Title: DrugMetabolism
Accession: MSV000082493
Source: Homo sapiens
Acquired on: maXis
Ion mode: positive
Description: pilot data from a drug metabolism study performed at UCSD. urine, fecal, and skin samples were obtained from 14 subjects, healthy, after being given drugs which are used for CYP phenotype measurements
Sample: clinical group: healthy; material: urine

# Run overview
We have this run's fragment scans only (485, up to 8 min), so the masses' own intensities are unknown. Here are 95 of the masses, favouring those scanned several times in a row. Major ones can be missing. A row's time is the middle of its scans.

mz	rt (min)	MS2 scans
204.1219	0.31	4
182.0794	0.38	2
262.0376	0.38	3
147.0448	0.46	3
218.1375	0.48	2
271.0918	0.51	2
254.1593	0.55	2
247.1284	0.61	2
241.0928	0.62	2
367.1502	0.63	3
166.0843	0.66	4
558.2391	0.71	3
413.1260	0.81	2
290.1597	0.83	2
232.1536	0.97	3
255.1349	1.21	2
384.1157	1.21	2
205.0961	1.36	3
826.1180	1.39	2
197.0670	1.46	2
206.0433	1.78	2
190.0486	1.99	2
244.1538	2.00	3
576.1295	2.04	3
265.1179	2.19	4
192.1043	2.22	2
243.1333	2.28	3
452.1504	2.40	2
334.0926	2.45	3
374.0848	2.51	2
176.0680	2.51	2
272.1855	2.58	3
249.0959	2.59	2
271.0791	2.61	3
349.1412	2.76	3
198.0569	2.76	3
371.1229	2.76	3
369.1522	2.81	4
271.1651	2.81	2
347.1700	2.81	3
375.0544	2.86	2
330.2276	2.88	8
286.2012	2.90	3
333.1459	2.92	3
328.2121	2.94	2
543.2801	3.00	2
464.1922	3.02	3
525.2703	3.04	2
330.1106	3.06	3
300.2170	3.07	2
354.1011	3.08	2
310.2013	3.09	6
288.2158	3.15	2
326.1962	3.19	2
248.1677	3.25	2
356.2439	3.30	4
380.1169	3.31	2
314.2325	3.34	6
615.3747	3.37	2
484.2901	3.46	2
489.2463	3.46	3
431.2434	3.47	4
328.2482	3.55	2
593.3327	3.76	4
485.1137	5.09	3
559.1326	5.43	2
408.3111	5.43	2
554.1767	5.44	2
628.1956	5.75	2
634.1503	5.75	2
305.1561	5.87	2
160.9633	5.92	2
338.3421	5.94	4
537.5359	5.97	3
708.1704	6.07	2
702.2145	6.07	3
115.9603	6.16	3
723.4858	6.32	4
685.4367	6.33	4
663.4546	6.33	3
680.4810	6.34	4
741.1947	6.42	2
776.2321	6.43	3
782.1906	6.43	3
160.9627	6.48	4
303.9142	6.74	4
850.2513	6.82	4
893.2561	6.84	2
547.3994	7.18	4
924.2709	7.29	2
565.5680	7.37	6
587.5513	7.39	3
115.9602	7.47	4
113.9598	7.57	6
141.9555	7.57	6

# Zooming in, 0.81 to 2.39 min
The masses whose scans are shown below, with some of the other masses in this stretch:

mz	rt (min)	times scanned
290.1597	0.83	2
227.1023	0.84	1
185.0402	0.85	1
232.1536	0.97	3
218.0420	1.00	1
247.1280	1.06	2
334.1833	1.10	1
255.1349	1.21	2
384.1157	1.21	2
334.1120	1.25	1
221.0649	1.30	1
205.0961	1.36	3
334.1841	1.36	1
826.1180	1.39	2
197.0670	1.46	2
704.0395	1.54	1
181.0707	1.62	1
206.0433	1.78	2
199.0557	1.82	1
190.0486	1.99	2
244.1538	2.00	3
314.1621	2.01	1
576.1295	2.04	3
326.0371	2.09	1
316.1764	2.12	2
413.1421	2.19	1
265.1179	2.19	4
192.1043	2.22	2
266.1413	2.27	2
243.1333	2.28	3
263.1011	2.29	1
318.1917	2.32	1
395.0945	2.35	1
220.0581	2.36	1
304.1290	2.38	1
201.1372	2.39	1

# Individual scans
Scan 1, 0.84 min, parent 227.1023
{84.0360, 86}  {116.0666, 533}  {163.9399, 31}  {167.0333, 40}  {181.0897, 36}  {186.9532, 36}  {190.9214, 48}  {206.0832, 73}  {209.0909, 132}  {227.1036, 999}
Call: Composition C10H15N2O4+; not identified further. This scan alone may not settle the call.

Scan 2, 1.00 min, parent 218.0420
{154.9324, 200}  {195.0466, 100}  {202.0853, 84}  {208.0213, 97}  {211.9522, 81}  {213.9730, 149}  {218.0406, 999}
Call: Composition C9H9NNaO4+; not identified further. This ion alone may not settle the call.

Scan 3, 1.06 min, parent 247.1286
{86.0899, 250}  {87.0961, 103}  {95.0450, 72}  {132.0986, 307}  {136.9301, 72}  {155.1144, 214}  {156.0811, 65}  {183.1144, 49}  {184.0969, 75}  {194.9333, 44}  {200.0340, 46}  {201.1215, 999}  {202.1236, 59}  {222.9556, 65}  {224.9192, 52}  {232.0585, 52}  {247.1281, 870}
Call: Ion C10H19N2O5+, likely [M+H]+ of C10H18N2O5; structure open. This scan alone may not settle the call.
Ranked candidates for C10H18N2O5 [M+H]+: Asp-Ile, CCC(C)C(NC(=O)C(N)CC(=O)O)C(=O)O (6%); aspartylleucine, CC(C)CC(NC(=O)C(N)CC(=O)O)C(=O)O (4%); not listed (90%)
Assigned peaks: 184.0969 C9H14NO3+ (loss of CH5NO2); 201.1215 C9H17N2O3+ (loss of CH2O2); 247.1281 C10H19N2O5+ precursor

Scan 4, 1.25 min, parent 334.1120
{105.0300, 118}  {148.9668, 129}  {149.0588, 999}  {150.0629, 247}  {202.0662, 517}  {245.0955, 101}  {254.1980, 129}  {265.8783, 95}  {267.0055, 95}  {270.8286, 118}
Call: Ion C12H17N5NaO5+, likely [M+Na]+ of C12H17N5O5; structure open. This ion alone may not settle the call.
Assigned peaks: 149.0588 C9H9O2+

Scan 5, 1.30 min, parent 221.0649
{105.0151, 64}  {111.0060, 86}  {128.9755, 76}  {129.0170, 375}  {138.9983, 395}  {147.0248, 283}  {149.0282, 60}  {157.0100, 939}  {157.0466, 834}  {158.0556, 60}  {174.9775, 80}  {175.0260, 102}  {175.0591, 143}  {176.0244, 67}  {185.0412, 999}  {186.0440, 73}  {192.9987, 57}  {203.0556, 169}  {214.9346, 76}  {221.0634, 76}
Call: Ion formula probably C8H13O7+. This ion alone may not settle the call. Much of the strong signal is not assigned to this ion.

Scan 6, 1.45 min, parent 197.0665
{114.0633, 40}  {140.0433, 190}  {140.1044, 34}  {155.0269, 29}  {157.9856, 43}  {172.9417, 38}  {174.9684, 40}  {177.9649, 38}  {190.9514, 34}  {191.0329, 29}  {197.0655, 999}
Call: Composition C7H9N4O3+; not identified further. This scan alone may not settle the call.

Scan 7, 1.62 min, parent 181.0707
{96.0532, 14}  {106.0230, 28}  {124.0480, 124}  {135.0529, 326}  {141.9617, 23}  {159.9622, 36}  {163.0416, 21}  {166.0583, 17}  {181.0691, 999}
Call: Composition C7H9N4O2+; not identified further. This scan alone may not settle the call.

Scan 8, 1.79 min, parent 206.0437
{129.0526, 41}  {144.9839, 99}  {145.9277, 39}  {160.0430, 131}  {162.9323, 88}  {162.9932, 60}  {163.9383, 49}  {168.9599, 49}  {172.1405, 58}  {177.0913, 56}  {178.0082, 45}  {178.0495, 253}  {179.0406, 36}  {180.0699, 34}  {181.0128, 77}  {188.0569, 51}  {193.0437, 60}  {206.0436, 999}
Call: Composition C10H8NO4+; not identified further. This scan alone may not settle the call.

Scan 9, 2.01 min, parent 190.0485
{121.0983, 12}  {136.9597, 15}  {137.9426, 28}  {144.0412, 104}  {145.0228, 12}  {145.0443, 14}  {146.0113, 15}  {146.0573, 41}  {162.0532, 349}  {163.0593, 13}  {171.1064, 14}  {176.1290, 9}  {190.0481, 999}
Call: Ion C10H8NO3+, likely [M+H]+ of C10H7NO3; structure open. Likely class: Quinolines and derivatives. This scan alone may not settle the call.
Assigned peaks: 162.0532 C9H8NO2+ (loss of CO); 190.0481 C10H8NO3+ precursor

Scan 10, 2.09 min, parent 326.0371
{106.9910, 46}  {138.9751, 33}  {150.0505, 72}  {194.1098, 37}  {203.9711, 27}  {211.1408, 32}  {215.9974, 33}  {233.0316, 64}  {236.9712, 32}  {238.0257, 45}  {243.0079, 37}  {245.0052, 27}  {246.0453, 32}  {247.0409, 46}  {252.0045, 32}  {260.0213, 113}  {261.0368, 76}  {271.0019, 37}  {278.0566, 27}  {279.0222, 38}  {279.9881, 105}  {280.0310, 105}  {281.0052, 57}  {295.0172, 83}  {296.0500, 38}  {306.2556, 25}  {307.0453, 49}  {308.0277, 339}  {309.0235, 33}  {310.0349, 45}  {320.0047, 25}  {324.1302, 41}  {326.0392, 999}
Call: [M+H]+ of C11H11N5O3S2; best candidate, uncertain: Urothion, CSc1c(C(O)CO)sc2nc3nc(N)[nH]c(=O)c3nc12.
Ranked candidates for C11H11N5O3S2 [M+H]+: Urothion, CSc1c(C(O)CO)sc2nc3nc(N)[nH]c(=O)c3nc12 (53%); not listed (47%)
Assigned peaks: 238.0257 C9H8N3O3S+ (loss of C2H4N2S); 245.0052 C8H9N2O3S2+ (loss of C3H3N3); 260.0213 C10H6N5O2S+; 280.0310 C10H10N5OS2+ (loss of CH2O2); 308.0277 C11H10N5O2S2+ (loss of H2O); 326.0392 C11H12N5O3S2+ precursor

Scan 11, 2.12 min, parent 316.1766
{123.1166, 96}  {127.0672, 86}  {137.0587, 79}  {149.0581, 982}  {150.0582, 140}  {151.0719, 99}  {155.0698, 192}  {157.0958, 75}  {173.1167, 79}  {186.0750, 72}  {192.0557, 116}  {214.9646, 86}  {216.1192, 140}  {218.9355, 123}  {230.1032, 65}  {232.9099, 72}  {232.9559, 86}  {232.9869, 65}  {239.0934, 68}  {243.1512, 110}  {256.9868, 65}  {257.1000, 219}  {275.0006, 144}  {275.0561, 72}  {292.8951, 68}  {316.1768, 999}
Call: [M+NH4]+ of C15H22O6; best candidate, uncertain: 2-[2-[2-(2-hydroxyethoxy)ethoxy]ethoxy]ethyl benzoate, O=C(OCCOCCOCCOCCO)c1ccccc1. This scan alone may not settle the call.
Ranked candidates for C15H22O6 [M+NH4]+: 2-[2-[2-(2-hydroxyethoxy)ethoxy]ethoxy]ethyl benzoate, O=C(OCCOCCOCCOCCO)c1ccccc1 (68%); not listed (32%)
Assigned peaks: 123.1166 C9H15+; 137.0587 C8H9O2+; 149.0581 C9H9O2+; 155.0698 C8H11O3+; 173.1167 C9H17O3+; 186.0750 C8H12NO4+; 230.1032 C10H16NO5+ (loss of C5H10O); 257.1000 C12H17O6+ (loss of C3H9N); 316.1768 C15H26NO6+ precursor

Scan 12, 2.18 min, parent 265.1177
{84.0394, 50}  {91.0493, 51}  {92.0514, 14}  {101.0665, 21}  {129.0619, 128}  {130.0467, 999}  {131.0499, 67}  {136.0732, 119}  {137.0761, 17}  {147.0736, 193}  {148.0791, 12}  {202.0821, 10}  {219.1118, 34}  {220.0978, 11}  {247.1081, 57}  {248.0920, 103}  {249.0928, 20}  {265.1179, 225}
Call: Composition C13H17N2O4+; not identified further. This scan alone may not settle the call. Much of the strong signal is not assigned to this ion.

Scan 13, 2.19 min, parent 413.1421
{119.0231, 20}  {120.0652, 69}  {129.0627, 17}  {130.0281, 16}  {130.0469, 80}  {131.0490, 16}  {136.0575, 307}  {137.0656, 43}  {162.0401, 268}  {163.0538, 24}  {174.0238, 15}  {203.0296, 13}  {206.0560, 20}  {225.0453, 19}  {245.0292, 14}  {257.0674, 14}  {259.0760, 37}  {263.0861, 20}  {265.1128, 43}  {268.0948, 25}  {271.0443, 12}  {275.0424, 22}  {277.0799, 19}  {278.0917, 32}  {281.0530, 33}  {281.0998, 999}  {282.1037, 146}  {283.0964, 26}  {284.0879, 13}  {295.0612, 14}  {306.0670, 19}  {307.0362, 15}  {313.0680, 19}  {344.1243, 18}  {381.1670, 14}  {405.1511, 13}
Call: [M+H]+ of C15H20N6O8, probably N6-Threonylcarbamoyladenosine, CC(O)C(NC(=O)Nc1ncnc2c1ncn2C1OC(CO)C(O)C1O)C(=O)O. Likely class: Purine nucleosides.
Ranked candidates for C15H20N6O8 [M+H]+: N6-Threonylcarbamoyladenosine, CC(O)C(NC(=O)Nc1ncnc2c1ncn2C1OC(CO)C(O)C1O)C(=O)O (76%); CC(O)C(NC(=O)N(c1ncnc2nc[nH]c12)C1OC(CO)C(O)C1O)C(=O)O (5%); CC(O)C(NC(=O)Nc1ncnc2nc[nH]c12)C(=O)OC1OC(CO)C(O)C1O (3%); not listed (16%)
Assigned peaks: 120.0652 C4H10NO3+ (piece *NC(C(=O)O)C(C)O); 265.1128 C8H17N4O6+

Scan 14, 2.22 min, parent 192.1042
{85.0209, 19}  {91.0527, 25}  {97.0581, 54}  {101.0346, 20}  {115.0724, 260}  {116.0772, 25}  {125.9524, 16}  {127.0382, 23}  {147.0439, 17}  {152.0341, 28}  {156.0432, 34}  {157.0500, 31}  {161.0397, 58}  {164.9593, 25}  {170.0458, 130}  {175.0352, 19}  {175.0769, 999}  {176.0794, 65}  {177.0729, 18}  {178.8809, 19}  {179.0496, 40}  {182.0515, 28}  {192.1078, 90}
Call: Ion formula probably C8H18NO2S+.
Assigned peaks: 175.0769 C8H15O2S+ (loss of NH3)

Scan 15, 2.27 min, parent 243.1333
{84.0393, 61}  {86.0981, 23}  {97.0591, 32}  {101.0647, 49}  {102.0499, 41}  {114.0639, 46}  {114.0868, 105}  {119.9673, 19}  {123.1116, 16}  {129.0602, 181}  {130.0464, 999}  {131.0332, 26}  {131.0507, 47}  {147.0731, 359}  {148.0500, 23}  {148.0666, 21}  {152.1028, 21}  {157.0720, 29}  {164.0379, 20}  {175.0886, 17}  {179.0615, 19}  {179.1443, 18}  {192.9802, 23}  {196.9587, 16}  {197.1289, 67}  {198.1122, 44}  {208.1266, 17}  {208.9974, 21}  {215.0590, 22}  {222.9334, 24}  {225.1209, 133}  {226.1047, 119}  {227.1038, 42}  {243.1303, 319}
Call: Ion C11H19N2O4+, likely [M+H]+ of C11H18N2O4; structure open. Much of the strong signal is not assigned to this ion.

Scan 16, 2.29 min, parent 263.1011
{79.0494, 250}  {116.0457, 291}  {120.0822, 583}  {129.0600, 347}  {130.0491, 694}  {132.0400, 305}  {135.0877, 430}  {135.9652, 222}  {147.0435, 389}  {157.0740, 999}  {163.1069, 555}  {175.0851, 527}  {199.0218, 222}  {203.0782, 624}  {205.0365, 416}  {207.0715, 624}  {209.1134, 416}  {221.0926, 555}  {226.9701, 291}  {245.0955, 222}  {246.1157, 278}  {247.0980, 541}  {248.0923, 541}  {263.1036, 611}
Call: Composition C13H15N2O4+; not identified further. This scan alone may not settle the call.

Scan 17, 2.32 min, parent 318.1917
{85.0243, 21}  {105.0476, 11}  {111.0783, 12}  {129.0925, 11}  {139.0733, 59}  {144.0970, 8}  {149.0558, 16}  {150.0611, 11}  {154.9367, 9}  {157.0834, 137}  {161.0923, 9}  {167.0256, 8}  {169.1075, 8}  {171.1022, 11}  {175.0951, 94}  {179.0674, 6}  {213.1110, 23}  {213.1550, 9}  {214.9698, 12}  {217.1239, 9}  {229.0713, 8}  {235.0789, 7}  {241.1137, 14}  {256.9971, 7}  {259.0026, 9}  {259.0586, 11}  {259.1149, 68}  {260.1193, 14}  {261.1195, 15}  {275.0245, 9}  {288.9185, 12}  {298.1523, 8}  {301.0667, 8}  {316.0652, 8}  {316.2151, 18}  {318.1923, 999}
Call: Ion formula probably C15H28NO6+. Likely class: Fatty Acyls.
Assigned peaks: 111.0783 C7H11O+; 139.0733 C8H11O2+; 171.1022 C9H15O3+; 175.0951 C8H15O4+; 213.1110 C11H17O4+; 259.1149 C12H19O6+ (loss of C3H9N); 318.1923 C15H28NO6+ precursor

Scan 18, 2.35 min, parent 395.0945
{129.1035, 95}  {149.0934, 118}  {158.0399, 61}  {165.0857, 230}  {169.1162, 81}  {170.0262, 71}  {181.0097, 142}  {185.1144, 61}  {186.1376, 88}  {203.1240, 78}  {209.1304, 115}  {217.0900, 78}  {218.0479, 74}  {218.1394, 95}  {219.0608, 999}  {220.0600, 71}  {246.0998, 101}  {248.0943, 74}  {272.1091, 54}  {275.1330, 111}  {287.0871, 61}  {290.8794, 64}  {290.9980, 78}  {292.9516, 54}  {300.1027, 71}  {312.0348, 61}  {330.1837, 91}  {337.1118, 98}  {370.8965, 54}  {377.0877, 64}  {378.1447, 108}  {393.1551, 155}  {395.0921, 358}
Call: Ion C16H20NaO10+, likely [M+Na]+ of C16H20O10; structure open. This scan alone may not settle the call.
Assigned peaks: 149.0934 C8H14NaO+; 181.0097 C6H6NaO5+; 219.0608 C10H12NaO4+; 287.0871 C14H16NaO5+; 395.0921 C16H20NaO10+ precursor

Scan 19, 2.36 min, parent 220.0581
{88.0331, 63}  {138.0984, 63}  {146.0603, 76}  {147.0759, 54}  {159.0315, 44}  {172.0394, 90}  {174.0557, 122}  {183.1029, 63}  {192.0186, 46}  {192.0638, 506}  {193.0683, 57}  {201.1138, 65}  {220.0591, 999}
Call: Ion C11H10NO4+, likely [M+H]+ of C11H9NO4; structure open. This scan alone may not settle the call.
Ranked candidates for C11H9NO4 [M+H]+: 4-hydroxy-8-methoxyquinoline-2-carboxylic acid, COc1cccc2c(O)cc(C(=O)O)nc12 (12%); 6-Methoxykynurenic acid, COc1ccc2[nH]c(C(=O)O)cc(=O)c2c1 (9%); 7-hydroxy-8-methyl-4-oxo-1H-quinoline-2-carboxylic acid, Cc1c(O)ccc2c(=O)cc(C(=O)O)[nH]c12 (8%); not listed (71%)
Assigned peaks: 146.0603 C9H8NO+ (loss of C2H2O3); 172.0394 C10H6NO2+ (loss of CH4O2); 174.0557 C10H8NO2+ (loss of CH2O2); 192.0638 C10H10NO3+ (loss of CO); 220.0591 C11H10NO4+ precursor

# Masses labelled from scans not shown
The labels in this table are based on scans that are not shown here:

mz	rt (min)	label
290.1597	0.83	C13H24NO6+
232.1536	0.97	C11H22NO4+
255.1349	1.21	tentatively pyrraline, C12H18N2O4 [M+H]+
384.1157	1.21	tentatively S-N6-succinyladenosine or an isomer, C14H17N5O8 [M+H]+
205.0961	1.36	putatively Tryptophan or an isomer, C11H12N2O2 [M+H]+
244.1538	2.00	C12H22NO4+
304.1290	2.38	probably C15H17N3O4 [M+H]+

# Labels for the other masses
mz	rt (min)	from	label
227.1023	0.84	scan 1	probably C10H15N2O4+
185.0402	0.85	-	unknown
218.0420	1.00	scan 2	probably C9H9NNaO4+
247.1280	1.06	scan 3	probably C10H18N2O5 [M+H]+
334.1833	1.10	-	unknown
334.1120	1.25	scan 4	probably C12H17N5O5 [M+Na]+
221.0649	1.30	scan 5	tentatively C8H13O7+ (the spectrum may be mixed)
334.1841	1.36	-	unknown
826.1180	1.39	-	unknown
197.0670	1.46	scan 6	probably C7H9N4O3+
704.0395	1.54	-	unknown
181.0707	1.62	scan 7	probably C7H9N4O2+
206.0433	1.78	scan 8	probably C10H8NO4+
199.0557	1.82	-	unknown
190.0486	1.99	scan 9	probably C10H7NO3 [M+H]+
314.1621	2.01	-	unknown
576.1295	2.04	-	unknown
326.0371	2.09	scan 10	tentatively Urothion, C11H11N5O3S2 [M+H]+
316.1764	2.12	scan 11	tentatively 2-[2-[2-(2-hydroxyethoxy)ethoxy]ethoxy]ethyl benzoate, C15H22O6 [M+NH4]+, usually a lab contaminant
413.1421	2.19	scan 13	likely N6-Threonylcarbamoyladenosine, C15H20N6O8 [M+H]+
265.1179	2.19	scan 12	probably C13H17N2O4+ (the spectrum may be mixed)
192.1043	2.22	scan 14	tentatively C8H18NO2S+
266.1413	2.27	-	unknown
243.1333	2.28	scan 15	probably C11H18N2O4 [M+H]+ (the spectrum may be mixed)
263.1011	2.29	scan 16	probably C13H15N2O4+
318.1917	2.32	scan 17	tentatively C15H28NO6+
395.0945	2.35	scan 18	probably C16H20O10 [M+Na]+
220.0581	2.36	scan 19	probably C11H9NO4 [M+H]+
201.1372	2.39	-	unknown